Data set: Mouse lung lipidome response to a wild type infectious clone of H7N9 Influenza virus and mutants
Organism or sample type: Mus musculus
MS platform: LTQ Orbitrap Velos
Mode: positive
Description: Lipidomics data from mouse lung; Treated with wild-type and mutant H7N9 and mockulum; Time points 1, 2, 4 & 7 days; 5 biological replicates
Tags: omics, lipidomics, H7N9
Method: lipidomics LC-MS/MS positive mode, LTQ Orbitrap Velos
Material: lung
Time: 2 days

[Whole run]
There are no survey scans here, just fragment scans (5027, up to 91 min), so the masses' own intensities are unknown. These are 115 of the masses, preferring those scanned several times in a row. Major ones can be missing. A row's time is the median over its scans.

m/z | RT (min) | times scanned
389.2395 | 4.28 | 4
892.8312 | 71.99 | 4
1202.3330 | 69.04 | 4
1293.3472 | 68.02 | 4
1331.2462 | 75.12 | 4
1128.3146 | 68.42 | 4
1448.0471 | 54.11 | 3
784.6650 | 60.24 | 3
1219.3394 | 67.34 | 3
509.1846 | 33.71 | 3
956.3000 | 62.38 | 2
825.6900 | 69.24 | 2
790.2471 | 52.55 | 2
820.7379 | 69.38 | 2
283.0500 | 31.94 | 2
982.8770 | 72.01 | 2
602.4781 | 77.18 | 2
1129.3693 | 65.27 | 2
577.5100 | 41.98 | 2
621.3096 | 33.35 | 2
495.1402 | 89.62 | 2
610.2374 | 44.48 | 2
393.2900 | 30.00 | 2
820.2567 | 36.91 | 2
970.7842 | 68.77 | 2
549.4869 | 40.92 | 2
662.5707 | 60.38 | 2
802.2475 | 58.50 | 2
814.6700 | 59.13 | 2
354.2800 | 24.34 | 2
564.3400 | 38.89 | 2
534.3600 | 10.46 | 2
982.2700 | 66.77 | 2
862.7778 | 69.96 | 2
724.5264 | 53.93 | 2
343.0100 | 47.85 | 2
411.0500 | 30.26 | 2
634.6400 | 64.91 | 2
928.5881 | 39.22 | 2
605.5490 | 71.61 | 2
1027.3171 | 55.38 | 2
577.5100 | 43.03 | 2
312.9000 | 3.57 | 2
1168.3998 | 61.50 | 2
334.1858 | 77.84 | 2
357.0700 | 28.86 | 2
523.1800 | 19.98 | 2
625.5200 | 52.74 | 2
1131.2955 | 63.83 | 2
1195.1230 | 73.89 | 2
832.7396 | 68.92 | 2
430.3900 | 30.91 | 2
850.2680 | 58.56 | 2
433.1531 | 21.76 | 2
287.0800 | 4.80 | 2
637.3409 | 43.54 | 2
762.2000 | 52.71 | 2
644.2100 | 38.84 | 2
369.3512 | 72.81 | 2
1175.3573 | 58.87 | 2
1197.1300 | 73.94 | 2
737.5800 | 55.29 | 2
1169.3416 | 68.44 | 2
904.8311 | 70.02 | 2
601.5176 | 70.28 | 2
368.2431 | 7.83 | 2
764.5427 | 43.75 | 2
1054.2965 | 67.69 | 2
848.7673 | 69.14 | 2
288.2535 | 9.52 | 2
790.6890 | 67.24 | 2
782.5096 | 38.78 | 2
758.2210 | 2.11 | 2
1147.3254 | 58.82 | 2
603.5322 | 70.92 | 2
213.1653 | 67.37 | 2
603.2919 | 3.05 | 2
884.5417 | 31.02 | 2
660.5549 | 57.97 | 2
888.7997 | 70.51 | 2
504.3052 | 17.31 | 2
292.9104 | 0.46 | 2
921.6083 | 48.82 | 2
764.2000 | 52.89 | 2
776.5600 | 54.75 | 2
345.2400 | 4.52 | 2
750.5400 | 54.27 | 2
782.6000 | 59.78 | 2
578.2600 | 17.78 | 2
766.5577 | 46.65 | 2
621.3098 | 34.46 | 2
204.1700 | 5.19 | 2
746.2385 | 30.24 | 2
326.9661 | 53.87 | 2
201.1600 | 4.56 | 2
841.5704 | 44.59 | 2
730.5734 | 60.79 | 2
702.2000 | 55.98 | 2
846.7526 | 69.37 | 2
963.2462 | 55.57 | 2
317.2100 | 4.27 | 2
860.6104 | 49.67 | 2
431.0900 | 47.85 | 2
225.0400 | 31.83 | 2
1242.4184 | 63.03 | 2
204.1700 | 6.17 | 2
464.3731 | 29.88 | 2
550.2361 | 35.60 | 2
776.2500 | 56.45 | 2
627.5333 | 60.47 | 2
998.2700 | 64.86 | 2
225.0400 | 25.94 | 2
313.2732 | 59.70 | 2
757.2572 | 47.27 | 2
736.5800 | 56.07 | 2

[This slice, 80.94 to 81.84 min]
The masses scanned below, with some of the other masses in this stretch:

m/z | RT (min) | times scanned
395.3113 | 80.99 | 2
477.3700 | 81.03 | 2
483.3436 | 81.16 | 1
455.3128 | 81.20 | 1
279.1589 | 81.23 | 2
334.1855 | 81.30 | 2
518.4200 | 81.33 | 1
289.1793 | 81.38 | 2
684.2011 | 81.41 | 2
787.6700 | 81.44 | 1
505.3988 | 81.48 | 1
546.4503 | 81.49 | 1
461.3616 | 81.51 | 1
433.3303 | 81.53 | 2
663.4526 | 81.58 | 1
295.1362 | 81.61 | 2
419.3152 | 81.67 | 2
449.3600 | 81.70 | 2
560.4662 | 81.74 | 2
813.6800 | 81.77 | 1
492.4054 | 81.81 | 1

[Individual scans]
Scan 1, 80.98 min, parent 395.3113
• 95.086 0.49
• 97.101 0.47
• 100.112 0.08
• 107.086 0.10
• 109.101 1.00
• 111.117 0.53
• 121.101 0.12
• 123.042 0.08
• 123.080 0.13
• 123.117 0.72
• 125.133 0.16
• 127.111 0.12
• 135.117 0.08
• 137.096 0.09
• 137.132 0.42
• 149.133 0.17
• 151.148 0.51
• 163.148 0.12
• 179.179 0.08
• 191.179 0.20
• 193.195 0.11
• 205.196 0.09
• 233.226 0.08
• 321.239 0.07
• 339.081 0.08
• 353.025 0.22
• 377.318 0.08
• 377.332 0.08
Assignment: Small ions: 163.148 C12H19+, 151.148 C11H19+, 149.133 C11H17+, 137.132 C10H17+, 137.096 C9H13O+, 135.117 C10H15+, 125.133 C9H17+, 123.117 C9H15+, 123.080 C8H11O+, 121.101 C9H13+, 111.117 C8H15+, 109.101 C8H13+, 107.086 C8H11+, 100.112 C6H14N+, 97.101 C7H13+, 95.086 C7H11+.

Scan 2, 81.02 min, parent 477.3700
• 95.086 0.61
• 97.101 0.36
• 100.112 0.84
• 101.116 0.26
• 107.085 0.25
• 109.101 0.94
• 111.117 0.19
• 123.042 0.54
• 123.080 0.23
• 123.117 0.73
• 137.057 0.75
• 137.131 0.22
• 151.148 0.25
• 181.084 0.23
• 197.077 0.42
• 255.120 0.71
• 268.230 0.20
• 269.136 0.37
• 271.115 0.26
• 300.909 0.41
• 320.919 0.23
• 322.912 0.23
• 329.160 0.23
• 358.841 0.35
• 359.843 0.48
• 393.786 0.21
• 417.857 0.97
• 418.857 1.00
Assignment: Small ions: 151.148 C11H19+, 123.117 C9H15+, 111.117 C8H15+, 109.101 C8H13+, 107.085 C8H11+, 100.112 C6H14N+, 97.101 C7H13+, 95.086 C7H11+.

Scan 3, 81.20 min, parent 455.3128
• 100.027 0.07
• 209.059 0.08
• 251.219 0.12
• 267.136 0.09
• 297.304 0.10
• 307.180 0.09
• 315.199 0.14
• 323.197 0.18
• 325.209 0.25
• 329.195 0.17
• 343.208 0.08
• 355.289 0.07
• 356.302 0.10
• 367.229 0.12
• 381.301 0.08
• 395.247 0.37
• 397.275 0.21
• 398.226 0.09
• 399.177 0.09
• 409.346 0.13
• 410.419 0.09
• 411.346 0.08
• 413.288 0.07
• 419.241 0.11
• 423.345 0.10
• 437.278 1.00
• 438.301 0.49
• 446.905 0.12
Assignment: Ion formula probably C27H44NaO4+. A better scan would help confirm this.

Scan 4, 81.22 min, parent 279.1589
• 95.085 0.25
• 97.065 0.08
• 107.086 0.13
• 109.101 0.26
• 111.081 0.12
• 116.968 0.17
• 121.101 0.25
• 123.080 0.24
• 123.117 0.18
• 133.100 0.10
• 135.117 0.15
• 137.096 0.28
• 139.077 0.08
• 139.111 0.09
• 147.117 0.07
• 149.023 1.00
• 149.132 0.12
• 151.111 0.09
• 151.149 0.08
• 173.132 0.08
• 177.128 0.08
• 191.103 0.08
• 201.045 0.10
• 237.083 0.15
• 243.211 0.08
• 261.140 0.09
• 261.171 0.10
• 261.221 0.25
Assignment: [M+H]+ of C16H22O4; a weak lead is Dibutyl phthalate, CCCCOC(=O)c1ccccc1C(=O)OCCCC or something close to it. Class: Benzene and substituted derivatives.
Annotated peaks:
- m/z 177.128 C12H17O+
- m/z 173.132 C13H17+
- m/z 151.149 C11H19+
- m/z 149.132 C11H17+
- m/z 149.023 C8H5O3+
- m/z 147.117 C11H15+
- m/z 139.111 C9H15O+
- m/z 137.096 C9H13O+
- m/z 135.117 C10H15+
- m/z 133.100 C10H13+
- m/z 123.117 C9H15+
- m/z 123.080 C8H11O+
- m/z 121.101 C9H13+
- m/z 111.081 C7H11O+
- m/z 109.101 C8H13+
- m/z 107.086 C8H11+
- m/z 97.065 C6H9O+
- m/z 95.085 C7H11+

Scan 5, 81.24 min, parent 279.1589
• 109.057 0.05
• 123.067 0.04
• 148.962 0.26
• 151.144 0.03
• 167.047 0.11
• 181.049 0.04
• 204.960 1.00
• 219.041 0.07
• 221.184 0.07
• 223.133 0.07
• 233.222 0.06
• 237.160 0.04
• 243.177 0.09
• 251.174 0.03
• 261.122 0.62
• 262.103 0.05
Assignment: Composition C16H23O4+; not identified further. A better scan would help confirm this. Much of the strong signal is not assigned to this ion.

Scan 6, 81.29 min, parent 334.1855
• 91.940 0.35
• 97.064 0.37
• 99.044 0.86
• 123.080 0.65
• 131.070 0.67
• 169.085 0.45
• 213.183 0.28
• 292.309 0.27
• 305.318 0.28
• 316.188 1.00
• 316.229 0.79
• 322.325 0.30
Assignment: Ion formula probably C15H28NO7+. The call may need more than this one scan.

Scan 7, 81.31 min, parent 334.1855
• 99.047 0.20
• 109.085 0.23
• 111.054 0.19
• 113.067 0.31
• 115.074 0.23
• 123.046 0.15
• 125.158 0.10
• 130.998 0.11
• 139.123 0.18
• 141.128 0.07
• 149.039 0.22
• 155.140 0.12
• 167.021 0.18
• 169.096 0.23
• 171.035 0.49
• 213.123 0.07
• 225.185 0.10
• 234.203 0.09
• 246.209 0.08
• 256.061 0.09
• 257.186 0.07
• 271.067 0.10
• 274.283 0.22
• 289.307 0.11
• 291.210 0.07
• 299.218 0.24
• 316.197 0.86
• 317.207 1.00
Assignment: Small ions: 141.128 C9H17O+, 139.123 C8H15N2+.

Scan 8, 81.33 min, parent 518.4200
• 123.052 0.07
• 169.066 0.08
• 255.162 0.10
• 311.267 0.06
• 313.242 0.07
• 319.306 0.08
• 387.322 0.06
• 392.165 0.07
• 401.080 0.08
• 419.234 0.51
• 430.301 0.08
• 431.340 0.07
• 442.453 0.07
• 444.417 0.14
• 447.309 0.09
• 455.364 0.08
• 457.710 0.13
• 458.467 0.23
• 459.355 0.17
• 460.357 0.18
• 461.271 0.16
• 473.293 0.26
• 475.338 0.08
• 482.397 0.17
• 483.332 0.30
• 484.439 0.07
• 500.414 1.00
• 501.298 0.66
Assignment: Ion formula probably C32H56NO4+.

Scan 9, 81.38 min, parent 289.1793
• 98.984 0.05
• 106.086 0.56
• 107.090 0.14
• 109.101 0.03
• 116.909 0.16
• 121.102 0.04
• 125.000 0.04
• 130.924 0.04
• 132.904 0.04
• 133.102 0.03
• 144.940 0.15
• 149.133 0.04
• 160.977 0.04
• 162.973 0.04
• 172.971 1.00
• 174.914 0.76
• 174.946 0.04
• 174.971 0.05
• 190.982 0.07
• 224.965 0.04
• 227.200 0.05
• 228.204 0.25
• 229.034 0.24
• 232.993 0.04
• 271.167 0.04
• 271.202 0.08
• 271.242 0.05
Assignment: Ion formula probably C18H25O3+. The call may need more than this one scan. Much of the strong signal is not assigned to this ion.

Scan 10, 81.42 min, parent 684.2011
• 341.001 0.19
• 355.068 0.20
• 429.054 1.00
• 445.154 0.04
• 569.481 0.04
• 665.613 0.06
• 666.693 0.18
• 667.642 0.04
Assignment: Reads as siloxane background ion. A better scan would help confirm this.

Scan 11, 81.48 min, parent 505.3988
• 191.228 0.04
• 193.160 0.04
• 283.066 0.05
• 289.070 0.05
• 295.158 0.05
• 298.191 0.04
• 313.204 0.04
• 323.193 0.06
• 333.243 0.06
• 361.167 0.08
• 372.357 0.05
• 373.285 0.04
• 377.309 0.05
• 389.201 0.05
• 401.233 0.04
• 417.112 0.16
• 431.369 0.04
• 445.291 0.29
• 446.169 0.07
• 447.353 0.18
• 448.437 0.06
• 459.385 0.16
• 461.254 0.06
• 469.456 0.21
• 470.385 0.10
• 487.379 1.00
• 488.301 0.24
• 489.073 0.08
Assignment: Ion formula probably C30H53N2O4+. A better scan would help confirm this. Much of the strong signal is not assigned to this ion.

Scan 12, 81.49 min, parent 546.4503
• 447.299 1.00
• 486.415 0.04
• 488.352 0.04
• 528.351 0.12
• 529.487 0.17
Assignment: Ion formula probably C34H60NO4+. A better scan would help confirm this. Much of the strong signal is not assigned to this ion.

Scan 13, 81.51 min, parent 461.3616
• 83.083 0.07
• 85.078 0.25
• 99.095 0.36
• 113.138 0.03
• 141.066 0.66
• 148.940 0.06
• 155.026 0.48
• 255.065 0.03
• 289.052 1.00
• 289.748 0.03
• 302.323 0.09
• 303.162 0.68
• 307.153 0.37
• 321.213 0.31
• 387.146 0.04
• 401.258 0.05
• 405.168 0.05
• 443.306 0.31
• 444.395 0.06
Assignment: Composition C29H49O4+; not identified further. A better scan would help confirm this. Much of the strong signal is not assigned to this ion.

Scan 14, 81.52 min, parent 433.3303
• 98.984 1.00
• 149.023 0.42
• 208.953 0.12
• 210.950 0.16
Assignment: Ion formula probably C27H45O4+. Much of the strong signal is not assigned to this ion.

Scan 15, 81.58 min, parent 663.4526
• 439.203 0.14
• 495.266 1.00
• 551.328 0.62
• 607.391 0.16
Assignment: Likely Tris(2,4-di-tert-butylphenyl)phosphate, CC(C)(C)c1ccc(OP(=O)(Oc2ccc(C(C)(C)C)cc2C(C)(C)C)Oc2ccc(C(C)(C)C)cc2C(C)(C)C)c(C(C)(C)C)c1 (C42H63O4P, [M+H]+). Class: Organic phosphoric acids and derivatives.
Candidates for C42H63O4P [M+H]+, with the chance of each:
- Tris(2,4-di-tert-butylphenyl)phosphate, CC(C)(C)c1ccc(OP(=O)(Oc2ccc(C(C)(C)C)cc2C(C)(C)C)Oc2ccc(C(C)(C)C)cc2C(C)(C)C)c(C(C)(C)C)c1: 80%
- tris(3,5-ditert-butylphenyl) phosphate, CC(C)(C)c1cc(OP(=O)(Oc2cc(C(C)(C)C)cc(C(C)(C)C)c2)Oc2cc(C(C)(C)C)cc(C(C)(C)C)c2)cc(C(C)(C)C)c1: 4%
- not listed: 16%
Annotated peaks:
- m/z 607.391 C38H56O4P+ loss of C4H8
- m/z 551.328 C34H48O4P+
- m/z 495.266 C30H40O4P+
- m/z 439.203 C26H32O4P+

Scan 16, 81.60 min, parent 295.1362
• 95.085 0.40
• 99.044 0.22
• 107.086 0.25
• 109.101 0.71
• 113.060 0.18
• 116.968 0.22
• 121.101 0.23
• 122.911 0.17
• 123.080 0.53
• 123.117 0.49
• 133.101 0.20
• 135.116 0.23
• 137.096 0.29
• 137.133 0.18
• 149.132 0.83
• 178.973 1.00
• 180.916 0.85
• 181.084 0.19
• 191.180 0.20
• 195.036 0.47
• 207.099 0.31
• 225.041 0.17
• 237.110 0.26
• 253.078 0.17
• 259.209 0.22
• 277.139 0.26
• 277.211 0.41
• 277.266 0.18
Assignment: Small ions: 149.132 C11H17+, 137.133 C10H17+, 137.096 C9H13O+, 135.116 C10H15+, 133.101 C10H13+, 123.117 C9H15+, 123.080 C8H11O+, 121.101 C9H13+, 113.060 C6H9O2+, 109.101 C8H13+, 107.086 C8H11+, 99.044 C5H7O2+, 95.085 C7H11+.

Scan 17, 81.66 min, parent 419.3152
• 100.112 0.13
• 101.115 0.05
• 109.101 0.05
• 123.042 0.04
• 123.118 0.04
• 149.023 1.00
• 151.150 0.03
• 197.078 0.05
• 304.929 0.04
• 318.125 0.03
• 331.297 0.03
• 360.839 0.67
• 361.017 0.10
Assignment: [M+H]+ of C26H42O4; a weak lead is Diisononyl phthalate, CC(C)CCCCCCOC(=O)c1ccccc1C(=O)OCCCCCCC(C)C or something close to it.
Annotated peaks:
- m/z 149.023 C8H5O3+
- m/z 109.101 C8H13+

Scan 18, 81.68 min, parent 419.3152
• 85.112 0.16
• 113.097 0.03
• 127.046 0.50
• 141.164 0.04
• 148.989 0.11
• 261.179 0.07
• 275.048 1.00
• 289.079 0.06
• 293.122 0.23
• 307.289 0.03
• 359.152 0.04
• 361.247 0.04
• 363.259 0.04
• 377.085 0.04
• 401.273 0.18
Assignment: Ion formula probably C26H43O4+. A better scan would help confirm this. Much of the strong signal is not assigned to this ion.

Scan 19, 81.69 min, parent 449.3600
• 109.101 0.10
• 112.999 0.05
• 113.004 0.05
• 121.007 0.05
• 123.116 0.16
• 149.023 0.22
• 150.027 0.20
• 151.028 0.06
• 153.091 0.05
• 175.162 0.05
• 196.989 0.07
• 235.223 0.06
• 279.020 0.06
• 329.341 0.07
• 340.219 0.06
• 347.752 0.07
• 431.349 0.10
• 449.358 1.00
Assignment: Precursor loses H2O to 431.349. Small ions: 123.116 C9H15+, 109.101 C8H13+.

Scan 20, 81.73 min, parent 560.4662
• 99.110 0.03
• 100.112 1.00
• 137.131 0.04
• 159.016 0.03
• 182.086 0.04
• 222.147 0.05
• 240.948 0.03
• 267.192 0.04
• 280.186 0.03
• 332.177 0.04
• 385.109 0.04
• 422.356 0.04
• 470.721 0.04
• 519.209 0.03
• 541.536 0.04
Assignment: Ion formula probably C35H62NO4+.
Annotated peaks:
- m/z 100.112 C6H14N+

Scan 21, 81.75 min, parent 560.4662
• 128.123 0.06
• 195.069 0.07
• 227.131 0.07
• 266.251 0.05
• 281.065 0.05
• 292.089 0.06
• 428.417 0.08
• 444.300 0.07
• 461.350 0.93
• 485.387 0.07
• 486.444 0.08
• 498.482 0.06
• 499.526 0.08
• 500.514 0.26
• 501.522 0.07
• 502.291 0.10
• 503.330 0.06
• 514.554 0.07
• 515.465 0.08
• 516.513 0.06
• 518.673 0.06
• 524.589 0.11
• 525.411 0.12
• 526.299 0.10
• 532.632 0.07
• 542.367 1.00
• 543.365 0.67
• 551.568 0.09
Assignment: Ion formula probably C35H62NO4+. A better scan would help confirm this.

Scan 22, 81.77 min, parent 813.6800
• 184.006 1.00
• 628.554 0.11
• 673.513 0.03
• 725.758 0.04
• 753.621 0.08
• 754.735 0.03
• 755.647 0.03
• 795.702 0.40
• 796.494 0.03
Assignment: Tentatively the lipid SM 42:2;O2 (C47H93N2O6P, [M+H]+). A better scan would help confirm this.

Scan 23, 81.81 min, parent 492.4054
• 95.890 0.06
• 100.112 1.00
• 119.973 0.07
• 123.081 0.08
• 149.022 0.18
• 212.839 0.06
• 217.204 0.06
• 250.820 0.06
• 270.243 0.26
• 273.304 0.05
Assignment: Formula candidates: C30H54NO4+ 0.19. Small ions: 123.081 C8H11O+, 100.112 C6H14N+.

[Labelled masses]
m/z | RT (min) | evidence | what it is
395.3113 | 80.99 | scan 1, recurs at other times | unknown (perhaps background, or a peak's tail)
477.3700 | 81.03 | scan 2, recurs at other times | unknown (perhaps background, or a peak's tail)
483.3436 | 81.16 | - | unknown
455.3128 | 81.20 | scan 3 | tentatively C27H44NaO4+
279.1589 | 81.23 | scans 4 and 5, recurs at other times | tentatively Dibutyl phthalate or an isomer, C16H22O4 [M+H]+, usually a lab contaminant (perhaps background, or a peak's tail)
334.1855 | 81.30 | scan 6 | tentatively C15H28NO7+
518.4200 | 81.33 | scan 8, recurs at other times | tentatively C32H56NO4+ (perhaps background, or a peak's tail)
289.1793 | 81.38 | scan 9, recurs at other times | tentatively C18H25O3+ (the spectrum may be mixed) (perhaps background, or a peak's tail)
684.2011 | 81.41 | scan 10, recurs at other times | probably a siloxane background ion (perhaps background, or a peak's tail)
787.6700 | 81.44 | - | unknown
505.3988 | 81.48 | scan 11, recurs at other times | tentatively C30H53N2O4+ (the spectrum may be mixed) (perhaps background, or a peak's tail)
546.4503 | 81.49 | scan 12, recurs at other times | tentatively C34H60NO4+ (the spectrum may be mixed) (perhaps background, or a peak's tail)
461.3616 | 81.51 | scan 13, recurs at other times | probably C29H49O4+ (the spectrum may be mixed) (perhaps background, or a peak's tail)
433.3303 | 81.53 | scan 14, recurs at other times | tentatively C27H45O4+ (the spectrum may be mixed) (perhaps background, or a peak's tail)
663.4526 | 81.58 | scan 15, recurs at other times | likely Tris(2,4-di-tert-butylphenyl)phosphate, C42H63O4P [M+H]+, usually a lab contaminant (perhaps background, or a peak's tail)
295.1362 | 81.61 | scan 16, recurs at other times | unknown (perhaps background, or a peak's tail)
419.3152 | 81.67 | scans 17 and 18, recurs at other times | tentatively Diisononyl phthalate or an isomer, C26H42O4 [M+H]+, usually a lab contaminant (perhaps background, or a peak's tail)
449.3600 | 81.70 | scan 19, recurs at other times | unknown (perhaps background, or a peak's tail)
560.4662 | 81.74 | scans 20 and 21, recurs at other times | tentatively C35H62NO4+ (perhaps background, or a peak's tail)
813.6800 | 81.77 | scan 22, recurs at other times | tentatively SM 42:2;O2, C47H93N2O6P [M+H]+ (perhaps background, or a peak's tail)
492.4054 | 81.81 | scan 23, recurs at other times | unknown (perhaps background, or a peak's tail)